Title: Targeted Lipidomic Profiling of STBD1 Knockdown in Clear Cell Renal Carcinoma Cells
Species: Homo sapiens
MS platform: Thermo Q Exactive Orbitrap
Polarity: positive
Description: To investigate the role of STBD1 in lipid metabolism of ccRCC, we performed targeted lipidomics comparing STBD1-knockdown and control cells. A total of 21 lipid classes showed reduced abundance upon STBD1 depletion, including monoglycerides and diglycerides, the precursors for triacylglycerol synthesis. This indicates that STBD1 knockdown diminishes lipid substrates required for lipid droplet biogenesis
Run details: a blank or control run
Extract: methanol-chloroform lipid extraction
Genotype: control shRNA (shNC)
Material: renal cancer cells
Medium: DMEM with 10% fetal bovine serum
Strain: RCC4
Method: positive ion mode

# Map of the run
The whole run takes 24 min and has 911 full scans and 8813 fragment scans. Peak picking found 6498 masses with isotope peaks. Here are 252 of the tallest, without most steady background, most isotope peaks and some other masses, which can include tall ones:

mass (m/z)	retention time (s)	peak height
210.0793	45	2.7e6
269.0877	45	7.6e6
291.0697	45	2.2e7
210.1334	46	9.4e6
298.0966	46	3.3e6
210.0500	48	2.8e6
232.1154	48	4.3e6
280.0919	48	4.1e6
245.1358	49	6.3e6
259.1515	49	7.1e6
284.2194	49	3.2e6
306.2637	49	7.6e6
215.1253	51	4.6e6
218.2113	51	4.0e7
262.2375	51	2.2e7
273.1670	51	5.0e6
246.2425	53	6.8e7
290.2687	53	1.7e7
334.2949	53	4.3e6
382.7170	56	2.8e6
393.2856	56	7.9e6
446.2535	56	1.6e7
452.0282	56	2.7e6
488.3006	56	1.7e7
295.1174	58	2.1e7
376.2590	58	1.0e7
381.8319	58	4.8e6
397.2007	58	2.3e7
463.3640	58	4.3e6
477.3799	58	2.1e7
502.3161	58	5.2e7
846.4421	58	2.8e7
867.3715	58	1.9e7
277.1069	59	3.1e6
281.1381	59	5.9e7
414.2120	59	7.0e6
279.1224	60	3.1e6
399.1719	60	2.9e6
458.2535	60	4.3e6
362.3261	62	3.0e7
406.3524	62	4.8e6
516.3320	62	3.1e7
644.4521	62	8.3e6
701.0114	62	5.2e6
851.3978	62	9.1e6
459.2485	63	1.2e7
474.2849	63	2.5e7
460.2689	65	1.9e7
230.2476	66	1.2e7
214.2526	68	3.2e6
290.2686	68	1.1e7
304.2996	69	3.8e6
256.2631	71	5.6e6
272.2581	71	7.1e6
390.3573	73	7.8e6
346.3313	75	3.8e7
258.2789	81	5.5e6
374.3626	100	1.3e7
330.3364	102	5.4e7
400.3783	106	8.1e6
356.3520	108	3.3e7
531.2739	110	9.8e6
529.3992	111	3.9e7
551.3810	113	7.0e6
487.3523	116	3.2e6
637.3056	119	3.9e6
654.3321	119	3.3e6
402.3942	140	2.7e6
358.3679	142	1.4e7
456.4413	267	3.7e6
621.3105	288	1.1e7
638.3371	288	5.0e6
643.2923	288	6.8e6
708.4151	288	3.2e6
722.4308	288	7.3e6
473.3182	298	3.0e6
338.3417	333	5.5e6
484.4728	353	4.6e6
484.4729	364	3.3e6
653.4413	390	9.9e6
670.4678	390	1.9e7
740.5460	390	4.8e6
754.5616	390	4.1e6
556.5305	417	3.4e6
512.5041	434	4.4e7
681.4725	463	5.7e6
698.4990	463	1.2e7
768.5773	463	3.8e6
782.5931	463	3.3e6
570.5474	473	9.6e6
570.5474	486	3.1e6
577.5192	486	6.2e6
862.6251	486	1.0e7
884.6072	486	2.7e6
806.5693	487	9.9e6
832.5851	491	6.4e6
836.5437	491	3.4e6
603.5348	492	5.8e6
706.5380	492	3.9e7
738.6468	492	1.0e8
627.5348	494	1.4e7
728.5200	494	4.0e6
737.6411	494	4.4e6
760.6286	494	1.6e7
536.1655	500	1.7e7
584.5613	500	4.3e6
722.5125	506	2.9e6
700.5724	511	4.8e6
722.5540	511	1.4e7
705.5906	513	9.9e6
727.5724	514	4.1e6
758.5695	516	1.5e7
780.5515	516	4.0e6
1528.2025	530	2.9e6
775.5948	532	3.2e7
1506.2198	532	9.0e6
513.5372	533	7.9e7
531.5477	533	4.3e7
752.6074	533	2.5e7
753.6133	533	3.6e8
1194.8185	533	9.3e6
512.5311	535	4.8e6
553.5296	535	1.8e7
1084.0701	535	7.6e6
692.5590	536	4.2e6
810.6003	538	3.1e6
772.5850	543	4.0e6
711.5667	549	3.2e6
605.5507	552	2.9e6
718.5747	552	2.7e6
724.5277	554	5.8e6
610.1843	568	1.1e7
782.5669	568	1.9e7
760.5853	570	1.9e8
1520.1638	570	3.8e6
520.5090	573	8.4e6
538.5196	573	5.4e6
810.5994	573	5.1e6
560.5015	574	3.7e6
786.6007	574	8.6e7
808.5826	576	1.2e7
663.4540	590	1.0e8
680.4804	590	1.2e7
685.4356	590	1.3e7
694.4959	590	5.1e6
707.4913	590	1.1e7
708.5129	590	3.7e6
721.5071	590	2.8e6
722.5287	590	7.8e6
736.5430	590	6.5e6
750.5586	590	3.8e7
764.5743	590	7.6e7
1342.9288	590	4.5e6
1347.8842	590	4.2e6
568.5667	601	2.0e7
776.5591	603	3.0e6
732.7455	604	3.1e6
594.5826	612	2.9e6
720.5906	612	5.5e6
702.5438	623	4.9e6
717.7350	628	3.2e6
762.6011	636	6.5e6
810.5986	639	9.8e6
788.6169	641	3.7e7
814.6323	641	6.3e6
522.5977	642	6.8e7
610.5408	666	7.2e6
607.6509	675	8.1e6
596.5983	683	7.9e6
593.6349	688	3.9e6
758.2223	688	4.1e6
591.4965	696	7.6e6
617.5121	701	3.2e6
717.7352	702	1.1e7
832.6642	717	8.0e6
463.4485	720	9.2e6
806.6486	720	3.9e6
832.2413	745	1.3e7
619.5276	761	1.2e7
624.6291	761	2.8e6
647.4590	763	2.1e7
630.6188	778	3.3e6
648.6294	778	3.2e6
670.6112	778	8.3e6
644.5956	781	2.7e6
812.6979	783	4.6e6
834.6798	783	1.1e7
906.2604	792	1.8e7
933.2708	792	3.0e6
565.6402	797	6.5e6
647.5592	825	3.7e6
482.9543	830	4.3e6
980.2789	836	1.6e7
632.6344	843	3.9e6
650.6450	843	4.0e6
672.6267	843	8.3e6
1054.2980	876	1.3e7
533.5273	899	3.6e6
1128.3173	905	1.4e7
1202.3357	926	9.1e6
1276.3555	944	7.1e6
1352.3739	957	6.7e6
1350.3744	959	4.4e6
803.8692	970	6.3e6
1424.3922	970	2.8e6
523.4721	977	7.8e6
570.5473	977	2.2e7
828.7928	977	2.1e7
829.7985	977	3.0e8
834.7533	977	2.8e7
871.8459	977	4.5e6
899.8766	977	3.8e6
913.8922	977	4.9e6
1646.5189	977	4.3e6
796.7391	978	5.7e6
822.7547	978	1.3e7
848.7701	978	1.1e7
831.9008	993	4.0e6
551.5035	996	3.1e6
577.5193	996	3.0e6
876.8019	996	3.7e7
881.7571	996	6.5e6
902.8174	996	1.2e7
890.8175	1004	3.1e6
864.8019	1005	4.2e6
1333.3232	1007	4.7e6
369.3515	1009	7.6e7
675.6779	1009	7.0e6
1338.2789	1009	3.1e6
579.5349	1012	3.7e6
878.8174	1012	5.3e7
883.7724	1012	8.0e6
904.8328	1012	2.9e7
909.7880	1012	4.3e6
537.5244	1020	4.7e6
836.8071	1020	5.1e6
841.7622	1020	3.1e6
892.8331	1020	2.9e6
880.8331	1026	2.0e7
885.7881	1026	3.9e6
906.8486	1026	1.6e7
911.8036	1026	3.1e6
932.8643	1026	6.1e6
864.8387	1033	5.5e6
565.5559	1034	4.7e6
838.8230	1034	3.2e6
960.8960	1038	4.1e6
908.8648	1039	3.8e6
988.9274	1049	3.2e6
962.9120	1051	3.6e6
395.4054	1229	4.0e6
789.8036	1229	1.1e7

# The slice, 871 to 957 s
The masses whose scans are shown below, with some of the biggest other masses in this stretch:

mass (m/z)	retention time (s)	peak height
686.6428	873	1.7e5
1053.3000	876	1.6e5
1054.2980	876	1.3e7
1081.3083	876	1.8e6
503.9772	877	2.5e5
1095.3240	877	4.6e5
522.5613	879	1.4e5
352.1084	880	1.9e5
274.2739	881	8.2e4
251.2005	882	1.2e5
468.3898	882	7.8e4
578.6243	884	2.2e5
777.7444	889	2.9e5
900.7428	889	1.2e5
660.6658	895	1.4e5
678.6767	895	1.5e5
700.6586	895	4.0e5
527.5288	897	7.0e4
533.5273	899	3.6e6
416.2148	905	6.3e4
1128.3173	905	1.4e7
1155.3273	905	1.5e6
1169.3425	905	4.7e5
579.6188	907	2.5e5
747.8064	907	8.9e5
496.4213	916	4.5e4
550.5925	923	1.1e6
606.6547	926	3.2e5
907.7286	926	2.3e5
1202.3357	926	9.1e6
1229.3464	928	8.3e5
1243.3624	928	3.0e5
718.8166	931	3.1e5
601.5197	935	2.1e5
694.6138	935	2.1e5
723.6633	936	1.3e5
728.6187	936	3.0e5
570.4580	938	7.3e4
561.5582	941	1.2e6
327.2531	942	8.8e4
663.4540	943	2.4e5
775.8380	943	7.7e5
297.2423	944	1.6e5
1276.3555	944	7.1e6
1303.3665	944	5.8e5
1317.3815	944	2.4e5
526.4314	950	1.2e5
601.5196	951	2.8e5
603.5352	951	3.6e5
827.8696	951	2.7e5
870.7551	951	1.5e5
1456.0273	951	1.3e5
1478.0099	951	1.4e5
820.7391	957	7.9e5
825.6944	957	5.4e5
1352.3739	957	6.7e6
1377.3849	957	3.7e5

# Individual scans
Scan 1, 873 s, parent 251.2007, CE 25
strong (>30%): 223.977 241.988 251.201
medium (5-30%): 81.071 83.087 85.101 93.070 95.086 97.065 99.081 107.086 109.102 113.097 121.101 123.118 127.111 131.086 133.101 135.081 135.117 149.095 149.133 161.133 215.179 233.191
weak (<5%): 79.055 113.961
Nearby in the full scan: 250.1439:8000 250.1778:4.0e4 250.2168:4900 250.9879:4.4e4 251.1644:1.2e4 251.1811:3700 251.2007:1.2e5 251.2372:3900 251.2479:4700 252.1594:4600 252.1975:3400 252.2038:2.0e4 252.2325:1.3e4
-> Ion formula C16H27O2+; adduct and structure open.

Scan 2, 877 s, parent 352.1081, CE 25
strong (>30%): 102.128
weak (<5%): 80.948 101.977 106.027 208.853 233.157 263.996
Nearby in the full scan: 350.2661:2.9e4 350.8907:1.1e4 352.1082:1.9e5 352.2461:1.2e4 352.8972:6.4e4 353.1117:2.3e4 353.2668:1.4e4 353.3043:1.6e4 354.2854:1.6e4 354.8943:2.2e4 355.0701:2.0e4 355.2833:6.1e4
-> By mass alone: 102.128 C6H16N+. No formula scored well. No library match.

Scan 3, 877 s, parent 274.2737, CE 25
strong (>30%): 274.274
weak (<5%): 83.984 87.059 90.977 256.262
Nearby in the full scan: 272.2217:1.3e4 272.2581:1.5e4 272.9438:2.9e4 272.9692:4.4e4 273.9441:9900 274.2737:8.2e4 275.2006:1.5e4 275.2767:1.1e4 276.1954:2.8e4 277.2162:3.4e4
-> Ion formula probably C16H36NO2+. This scan alone may not settle the call.

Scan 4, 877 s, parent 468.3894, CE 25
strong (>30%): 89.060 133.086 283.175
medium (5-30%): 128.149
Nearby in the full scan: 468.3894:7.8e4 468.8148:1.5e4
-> Ion formula probably C24H54NO7+. Confidence 0.81. Class: Organooxygen compounds.
Possible structures for C24H50O7 [M+NH4]+ (probability): Hexaethylene glycol monododecyl ether, CCCCCCCCCCCCOCCOCCOCCOCCOCCOCCO: 0.35; something else: 0.65

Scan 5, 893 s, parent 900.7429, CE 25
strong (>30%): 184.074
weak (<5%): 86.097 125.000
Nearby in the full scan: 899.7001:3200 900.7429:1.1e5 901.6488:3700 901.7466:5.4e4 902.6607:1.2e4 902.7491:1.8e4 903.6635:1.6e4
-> Lipid: PC 44:1 (C52H102NO8P, [M+H]+). Sum composition; the individual chains are not resolved.
Peak assignments: 184.074: C5H15NO4P+; 86.097: C5H12N+

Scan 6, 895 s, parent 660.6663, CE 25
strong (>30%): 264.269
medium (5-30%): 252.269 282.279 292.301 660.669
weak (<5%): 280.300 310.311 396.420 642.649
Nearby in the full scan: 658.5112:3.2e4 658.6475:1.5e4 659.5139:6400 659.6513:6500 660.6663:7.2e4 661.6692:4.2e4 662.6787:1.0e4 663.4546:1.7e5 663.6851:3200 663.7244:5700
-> Level 3: Cer 18:1;O2/26:0 | C44H87NO3 | [M+H-H2O]+.
Peak assignments: 660.669: precursor; 292.301: C20H38N+

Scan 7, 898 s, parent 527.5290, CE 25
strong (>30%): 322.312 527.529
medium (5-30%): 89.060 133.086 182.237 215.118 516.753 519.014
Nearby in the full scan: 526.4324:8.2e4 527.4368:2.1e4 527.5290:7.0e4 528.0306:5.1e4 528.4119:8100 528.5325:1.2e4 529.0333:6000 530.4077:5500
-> By mass alone: 133.086 C6H13O3+, 89.060 C4H9O2+. No formula scored well. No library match.

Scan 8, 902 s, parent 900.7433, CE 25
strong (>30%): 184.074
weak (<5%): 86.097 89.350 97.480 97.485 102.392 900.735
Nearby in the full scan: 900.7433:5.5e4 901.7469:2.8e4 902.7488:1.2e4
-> Ion C52H103NO8P+, likely [M+H]+ of C52H102NO8P; structure open. Confidence 1.00. Class: Glycerophospholipids.
Peak assignments: 184.074: C5H15NO4P+

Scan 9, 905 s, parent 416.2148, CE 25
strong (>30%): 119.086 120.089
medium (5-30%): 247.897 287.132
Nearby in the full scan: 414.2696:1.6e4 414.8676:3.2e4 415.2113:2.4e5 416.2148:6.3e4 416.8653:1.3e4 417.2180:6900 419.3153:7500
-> Ion formula C24H31O6+; adduct and structure open. What was isolated is the M+1 isotope of that ion. Confidence 0.94.

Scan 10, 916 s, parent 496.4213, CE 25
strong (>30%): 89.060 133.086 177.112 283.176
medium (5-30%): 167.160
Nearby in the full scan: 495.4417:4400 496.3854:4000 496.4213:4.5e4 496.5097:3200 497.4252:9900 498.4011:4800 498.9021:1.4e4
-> Ion C26H58NO7+, likely [M+NH4]+ of C26H54O7; structure open. Confidence 0.90. Class: Organooxygen compounds.
Peak assignments: 283.176: C12H27O7+

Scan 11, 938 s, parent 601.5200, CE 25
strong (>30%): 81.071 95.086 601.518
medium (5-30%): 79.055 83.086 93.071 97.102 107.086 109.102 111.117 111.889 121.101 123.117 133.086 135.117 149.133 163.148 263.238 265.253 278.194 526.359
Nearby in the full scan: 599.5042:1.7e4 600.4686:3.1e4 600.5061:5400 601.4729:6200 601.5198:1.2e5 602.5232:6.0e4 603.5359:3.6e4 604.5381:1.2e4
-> Tentative formulas, best first: C39H69O4+ 0.88. If right, neutral C39H68O4, [M+H]+. If C39H69O4+: peaks explained: 263.238 C18H31O+, 163.148 C12H19+, 149.133 C11H17+, 135.117 C10H15+, 123.117 C9H15+, 121.101 C9H13+, 111.117 C8H15+, 109.102 C8H13+, 107.086 C8H11+, 97.102 C7H13+, 95.086 C7H11+, 93.071 C7H9+, 83.086 C6H11+, 81.071 C6H9+, 79.055 C6H7+. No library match.

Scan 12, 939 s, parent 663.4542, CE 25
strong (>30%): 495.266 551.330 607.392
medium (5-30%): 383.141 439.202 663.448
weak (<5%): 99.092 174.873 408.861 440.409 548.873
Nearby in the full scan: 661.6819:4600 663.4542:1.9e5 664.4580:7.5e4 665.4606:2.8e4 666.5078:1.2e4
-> [M+H]+, C42H63O4P, CC(C)(C)c1ccc(OP(=O)(Oc2ccc(C(C)(C)C)cc2C(C)(C)C)Oc2ccc(C(C)(C)C)cc2C(C)(C)C)c(C(C)(C)C)c1, Tris(2,4-di-tert-butylphenyl)phosphate [level 2] Stereochemistry is not determined. (Organic acids and derivatives / Organic phosphoric acids and derivatives).
Peak assignments: 607.392: C38H56O4P+ (C4H8 lost); 551.330: C34H48O4P+

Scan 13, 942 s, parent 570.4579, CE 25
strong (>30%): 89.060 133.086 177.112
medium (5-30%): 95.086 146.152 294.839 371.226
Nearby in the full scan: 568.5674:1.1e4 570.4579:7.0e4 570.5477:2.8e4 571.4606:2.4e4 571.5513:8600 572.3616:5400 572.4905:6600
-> Ion C29H64NO9+, likely [M+NH4]+ of C29H60O9; structure open. Confidence 0.94. Class: Organooxygen compounds.
Peak assignments: 177.112: C8H17O4+; 133.086: C6H13O3+; 95.086: C7H11+; 89.060: C4H9O2+
Possible structures for C29H60O9 [M+NH4]+ (probability): CCCCCCCCCCCC(C)OCCOCCOCCOCCOCCOCCOCCOCCO: 0.26; CCCCCCCCCCCCCOCCOCCOCCOCCOCCOCCOCCOCCO: 0.14; CCCCCCCCCCC(CC)OCCOCCOCCOCCOCCOCCOCCOCCO (in silico): 0.04; CCCCCCC(CCCCCC)OCCOCCOCCOCCOCCOCCOCCOCCO (in silico): 0.03; something else: 0.53

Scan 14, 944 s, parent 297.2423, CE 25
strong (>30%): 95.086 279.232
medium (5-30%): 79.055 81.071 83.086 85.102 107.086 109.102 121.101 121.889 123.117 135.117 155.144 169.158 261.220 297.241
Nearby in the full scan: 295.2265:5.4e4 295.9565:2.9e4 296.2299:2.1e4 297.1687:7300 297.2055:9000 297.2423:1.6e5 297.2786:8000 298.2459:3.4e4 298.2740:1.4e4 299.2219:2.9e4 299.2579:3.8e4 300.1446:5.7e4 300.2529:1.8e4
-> Ion formula C18H33O3+; adduct and structure open. Confidence 1.00.
Peak assignments: 297.241: precursor; 279.232: C18H31O2+ (H2O lost); 155.144: C10H19O+; 135.117: C10H15+; 123.117: C9H15+; 121.101: C9H13+; 109.102: C8H13+; 107.086: C8H11+; 95.086: C7H11+; 85.102: C6H13+; 83.086: C6H11+; 81.071: C6H9+; 79.055: C6H7+

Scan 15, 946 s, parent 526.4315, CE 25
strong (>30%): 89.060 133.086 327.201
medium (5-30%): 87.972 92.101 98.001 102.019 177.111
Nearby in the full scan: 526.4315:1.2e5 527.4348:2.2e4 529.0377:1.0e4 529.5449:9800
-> Ion C27H60NO8+, likely [M+NH4]+ of C27H56O8; structure open. Confidence 0.96. Class: Organooxygen compounds.
Peak assignments: 98.001: C4H2O3+•
Possible structures for C27H56O8 [M+NH4]+ (probability): CCCCCCCCCCCCCOCCOCCOCCOCCOCCOCCOCCO: 0.19; CCCCCCCCCCCC(C)OCCOCCOCCOCCOCCOCCOCCO (in silico): 0.10; something else: 0.71

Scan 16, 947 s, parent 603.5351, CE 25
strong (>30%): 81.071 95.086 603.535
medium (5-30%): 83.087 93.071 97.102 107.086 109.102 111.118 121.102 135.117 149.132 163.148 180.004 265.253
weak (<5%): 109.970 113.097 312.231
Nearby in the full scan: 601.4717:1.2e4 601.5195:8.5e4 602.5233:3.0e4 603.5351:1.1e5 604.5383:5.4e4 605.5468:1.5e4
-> Ion formula C39H71O4+; adduct and structure open. Confidence 1.00. Class: Glycerolipids.
Peak assignments: 603.535: precursor; 163.148: C12H19+; 149.132: C11H17+; 135.117: C10H15+; 121.102: C9H13+; 113.097: C7H13O+; 111.118: C8H15+; 109.102: C8H13+; 107.086: C8H11+; 97.102: C7H13+; 95.086: C7H11+; 93.071: C7H9+; 83.087: C6H11+; 81.071: C6H9+

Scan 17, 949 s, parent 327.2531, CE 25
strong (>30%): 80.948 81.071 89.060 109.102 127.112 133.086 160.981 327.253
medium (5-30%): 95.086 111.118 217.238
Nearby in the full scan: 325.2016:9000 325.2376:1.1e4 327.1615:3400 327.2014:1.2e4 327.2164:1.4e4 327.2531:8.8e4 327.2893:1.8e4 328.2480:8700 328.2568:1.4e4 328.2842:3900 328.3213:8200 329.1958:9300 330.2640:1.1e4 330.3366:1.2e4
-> Ion formula C19H35O4+; adduct and structure open. Confidence 1.00.
Peak assignments: 327.253: precursor; 127.112: C8H15O+; 111.118: C8H15+; 109.102: C8H13+; 95.086: C7H11+; 81.071: C6H9+

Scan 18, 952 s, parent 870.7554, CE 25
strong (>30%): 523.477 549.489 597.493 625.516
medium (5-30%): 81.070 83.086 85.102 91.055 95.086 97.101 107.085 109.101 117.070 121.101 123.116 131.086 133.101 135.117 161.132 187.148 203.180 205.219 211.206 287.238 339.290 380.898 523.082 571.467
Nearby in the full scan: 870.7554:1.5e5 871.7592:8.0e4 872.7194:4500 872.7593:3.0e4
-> Ion formula C55H100NO6+; adduct and structure open. Confidence 0.99. Class: Glycerolipids.
Peak assignments: 597.493: C39H65O4+; 549.489: C35H65O4+; 523.477: C36H61NO+•; 339.290: C21H39O3+; 287.238: C20H31O+; 203.180: C15H23+; 187.148: C14H19+; 135.117: C10H15+; 133.101: C10H13+; 131.086: C10H11+; 121.101: C9H13+; 117.070: C9H9+; 109.101: C8H13+; 107.085: C8H11+; 97.101: C7H13+; 95.086: C7H11+; 91.055: C7H7+; 85.102: C6H13+; 83.086: C6H11+; 81.070: C6H9+

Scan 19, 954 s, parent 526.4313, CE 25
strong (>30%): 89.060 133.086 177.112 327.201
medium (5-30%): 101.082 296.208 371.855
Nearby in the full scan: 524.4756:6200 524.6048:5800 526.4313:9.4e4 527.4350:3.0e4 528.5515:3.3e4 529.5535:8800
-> Ion C27H60NO8+, likely [M+NH4]+ of C27H56O8; structure open. Confidence 0.97. Class: Organooxygen compounds.
Peak assignments: 296.208: C13H30NO6+
Possible structures for C27H56O8 [M+NH4]+ (probability): CCCCCCCCCCCCCOCCOCCOCCOCCOCCOCCOCCO: 0.19; CCCCCCCCCCCC(C)OCCOCCOCCOCCOCCOCCOCCO (in silico): 0.10; something else: 0.71

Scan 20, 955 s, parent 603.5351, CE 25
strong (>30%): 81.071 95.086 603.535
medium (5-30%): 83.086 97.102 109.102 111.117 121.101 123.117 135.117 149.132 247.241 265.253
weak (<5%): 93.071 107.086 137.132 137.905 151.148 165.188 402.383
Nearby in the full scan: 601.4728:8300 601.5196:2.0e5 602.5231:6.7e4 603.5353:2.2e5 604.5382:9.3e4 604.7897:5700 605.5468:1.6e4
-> Ion formula C39H71O4+; adduct and structure open. Confidence 1.00. Class: Glycerolipids.
Peak assignments: 603.535: precursor; 265.253: C18H33O+; 149.132: C11H17+; 137.132: C10H17+; 135.117: C10H15+; 123.117: C9H15+; 121.101: C9H13+; 111.117: C8H15+; 109.102: C8H13+; 107.086: C8H11+; 97.102: C7H13+; 95.086: C7H11+; 93.071: C7H9+; 83.086: C6H11+; 81.071: C6H9+

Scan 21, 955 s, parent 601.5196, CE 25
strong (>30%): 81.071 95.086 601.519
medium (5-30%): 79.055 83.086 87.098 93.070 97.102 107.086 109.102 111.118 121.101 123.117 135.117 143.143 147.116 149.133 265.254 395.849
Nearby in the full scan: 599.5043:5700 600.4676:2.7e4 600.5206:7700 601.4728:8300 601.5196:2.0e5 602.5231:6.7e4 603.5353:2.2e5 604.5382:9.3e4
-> Ion formula C39H69O4+; adduct and structure open. Confidence 1.00. Class: Glycerolipids.
Peak assignments: 601.519: precursor; 265.254: C18H33O+; 149.133: C11H17+; 143.143: C9H19O+; 135.117: C10H15+; 123.117: C9H15+; 121.101: C9H13+; 111.118: C8H15+; 109.102: C8H13+; 107.086: C8H11+; 97.102: C7H13+; 95.086: C7H11+; 93.070: C7H9+; 83.086: C6H11+; 81.071: C6H9+; 79.055: C6H7+

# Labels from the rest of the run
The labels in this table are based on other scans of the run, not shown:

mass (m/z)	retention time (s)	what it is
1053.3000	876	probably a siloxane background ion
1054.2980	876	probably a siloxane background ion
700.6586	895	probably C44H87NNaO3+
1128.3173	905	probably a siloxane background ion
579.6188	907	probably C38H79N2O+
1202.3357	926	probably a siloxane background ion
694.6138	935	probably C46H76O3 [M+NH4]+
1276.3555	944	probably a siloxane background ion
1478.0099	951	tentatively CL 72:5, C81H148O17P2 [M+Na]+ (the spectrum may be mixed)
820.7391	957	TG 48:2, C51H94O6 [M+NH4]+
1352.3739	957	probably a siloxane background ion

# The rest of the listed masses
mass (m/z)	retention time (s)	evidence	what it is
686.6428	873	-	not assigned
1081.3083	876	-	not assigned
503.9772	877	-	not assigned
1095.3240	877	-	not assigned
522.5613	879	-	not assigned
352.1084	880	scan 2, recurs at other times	not assigned (perhaps background, or a peak's tail)
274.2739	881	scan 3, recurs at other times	tentatively C16H36NO2+ (perhaps background, or a peak's tail)
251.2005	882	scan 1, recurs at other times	probably C16H27O2+ (perhaps background, or a peak's tail)
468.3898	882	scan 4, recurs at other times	tentatively C24H54NO7+ (perhaps background, or a peak's tail)
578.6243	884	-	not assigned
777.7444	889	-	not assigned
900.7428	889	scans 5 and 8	PC 44:1, C52H102NO8P [M+H]+
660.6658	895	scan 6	Cer 18:1;O2/26:0, C44H87NO3 [M+H-H2O]+
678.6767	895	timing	probably [M+H]+ of the molecule that gives 660.6658 (Cer 18:1;O2/26:0)
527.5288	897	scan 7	not assigned
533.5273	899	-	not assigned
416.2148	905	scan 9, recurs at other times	perhaps an isotope peak of C24H31O6+ (perhaps background, or a peak's tail)
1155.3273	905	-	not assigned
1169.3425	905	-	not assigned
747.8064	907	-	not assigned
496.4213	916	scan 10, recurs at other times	probably C26H54O7 [M+NH4]+ (perhaps background, or a peak's tail)
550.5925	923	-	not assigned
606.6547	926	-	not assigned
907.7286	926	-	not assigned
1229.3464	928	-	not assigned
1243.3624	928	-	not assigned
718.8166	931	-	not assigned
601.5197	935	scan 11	not assigned
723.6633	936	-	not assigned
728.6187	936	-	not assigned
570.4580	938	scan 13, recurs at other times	probably C29H60O9 [M+NH4]+ (perhaps background, or a peak's tail)
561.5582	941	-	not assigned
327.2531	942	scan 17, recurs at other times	C19H35O4+ (perhaps background, or a peak's tail)
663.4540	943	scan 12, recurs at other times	putatively Tris(2,4-di-tert-butylphenyl)phosphate, C42H63O4P [M+H]+, usually a lab contaminant (perhaps background, or a peak's tail)
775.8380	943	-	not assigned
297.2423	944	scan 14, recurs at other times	C18H33O3+ (perhaps background, or a peak's tail)
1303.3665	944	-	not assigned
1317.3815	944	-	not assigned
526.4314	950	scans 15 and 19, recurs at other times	probably C27H56O8 [M+NH4]+ (perhaps background, or a peak's tail)
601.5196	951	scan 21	C39H69O4+
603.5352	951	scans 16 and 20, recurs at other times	C39H71O4+ (perhaps background, or a peak's tail)
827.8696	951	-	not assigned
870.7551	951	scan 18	C55H100NO6+
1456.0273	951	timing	probably [M+H]+ of the molecule that gives 1478.0099 (tentatively CL 72:5)
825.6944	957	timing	probably [M+Na]+ of the molecule that gives 820.7391 (TG 48:2)
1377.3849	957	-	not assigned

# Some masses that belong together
- At 895 s, 2 masses probably come from one molecule, Cer 18:1;O2/26:0 (C44H87NO3): 660.6658 [M+H-H2O]+ and 678.6767 [M+H]+.
- At 951 s, 2 masses probably come from one molecule, tentatively CL 72:5 (C81H148O17P2): 1478.0099 [M+Na]+ and 1456.0273 [M+H]+.
- At 957 s, 2 masses probably come from one molecule, TG 48:2 (C51H94O6): 820.7391 [M+NH4]+ and 825.6944 [M+Na]+.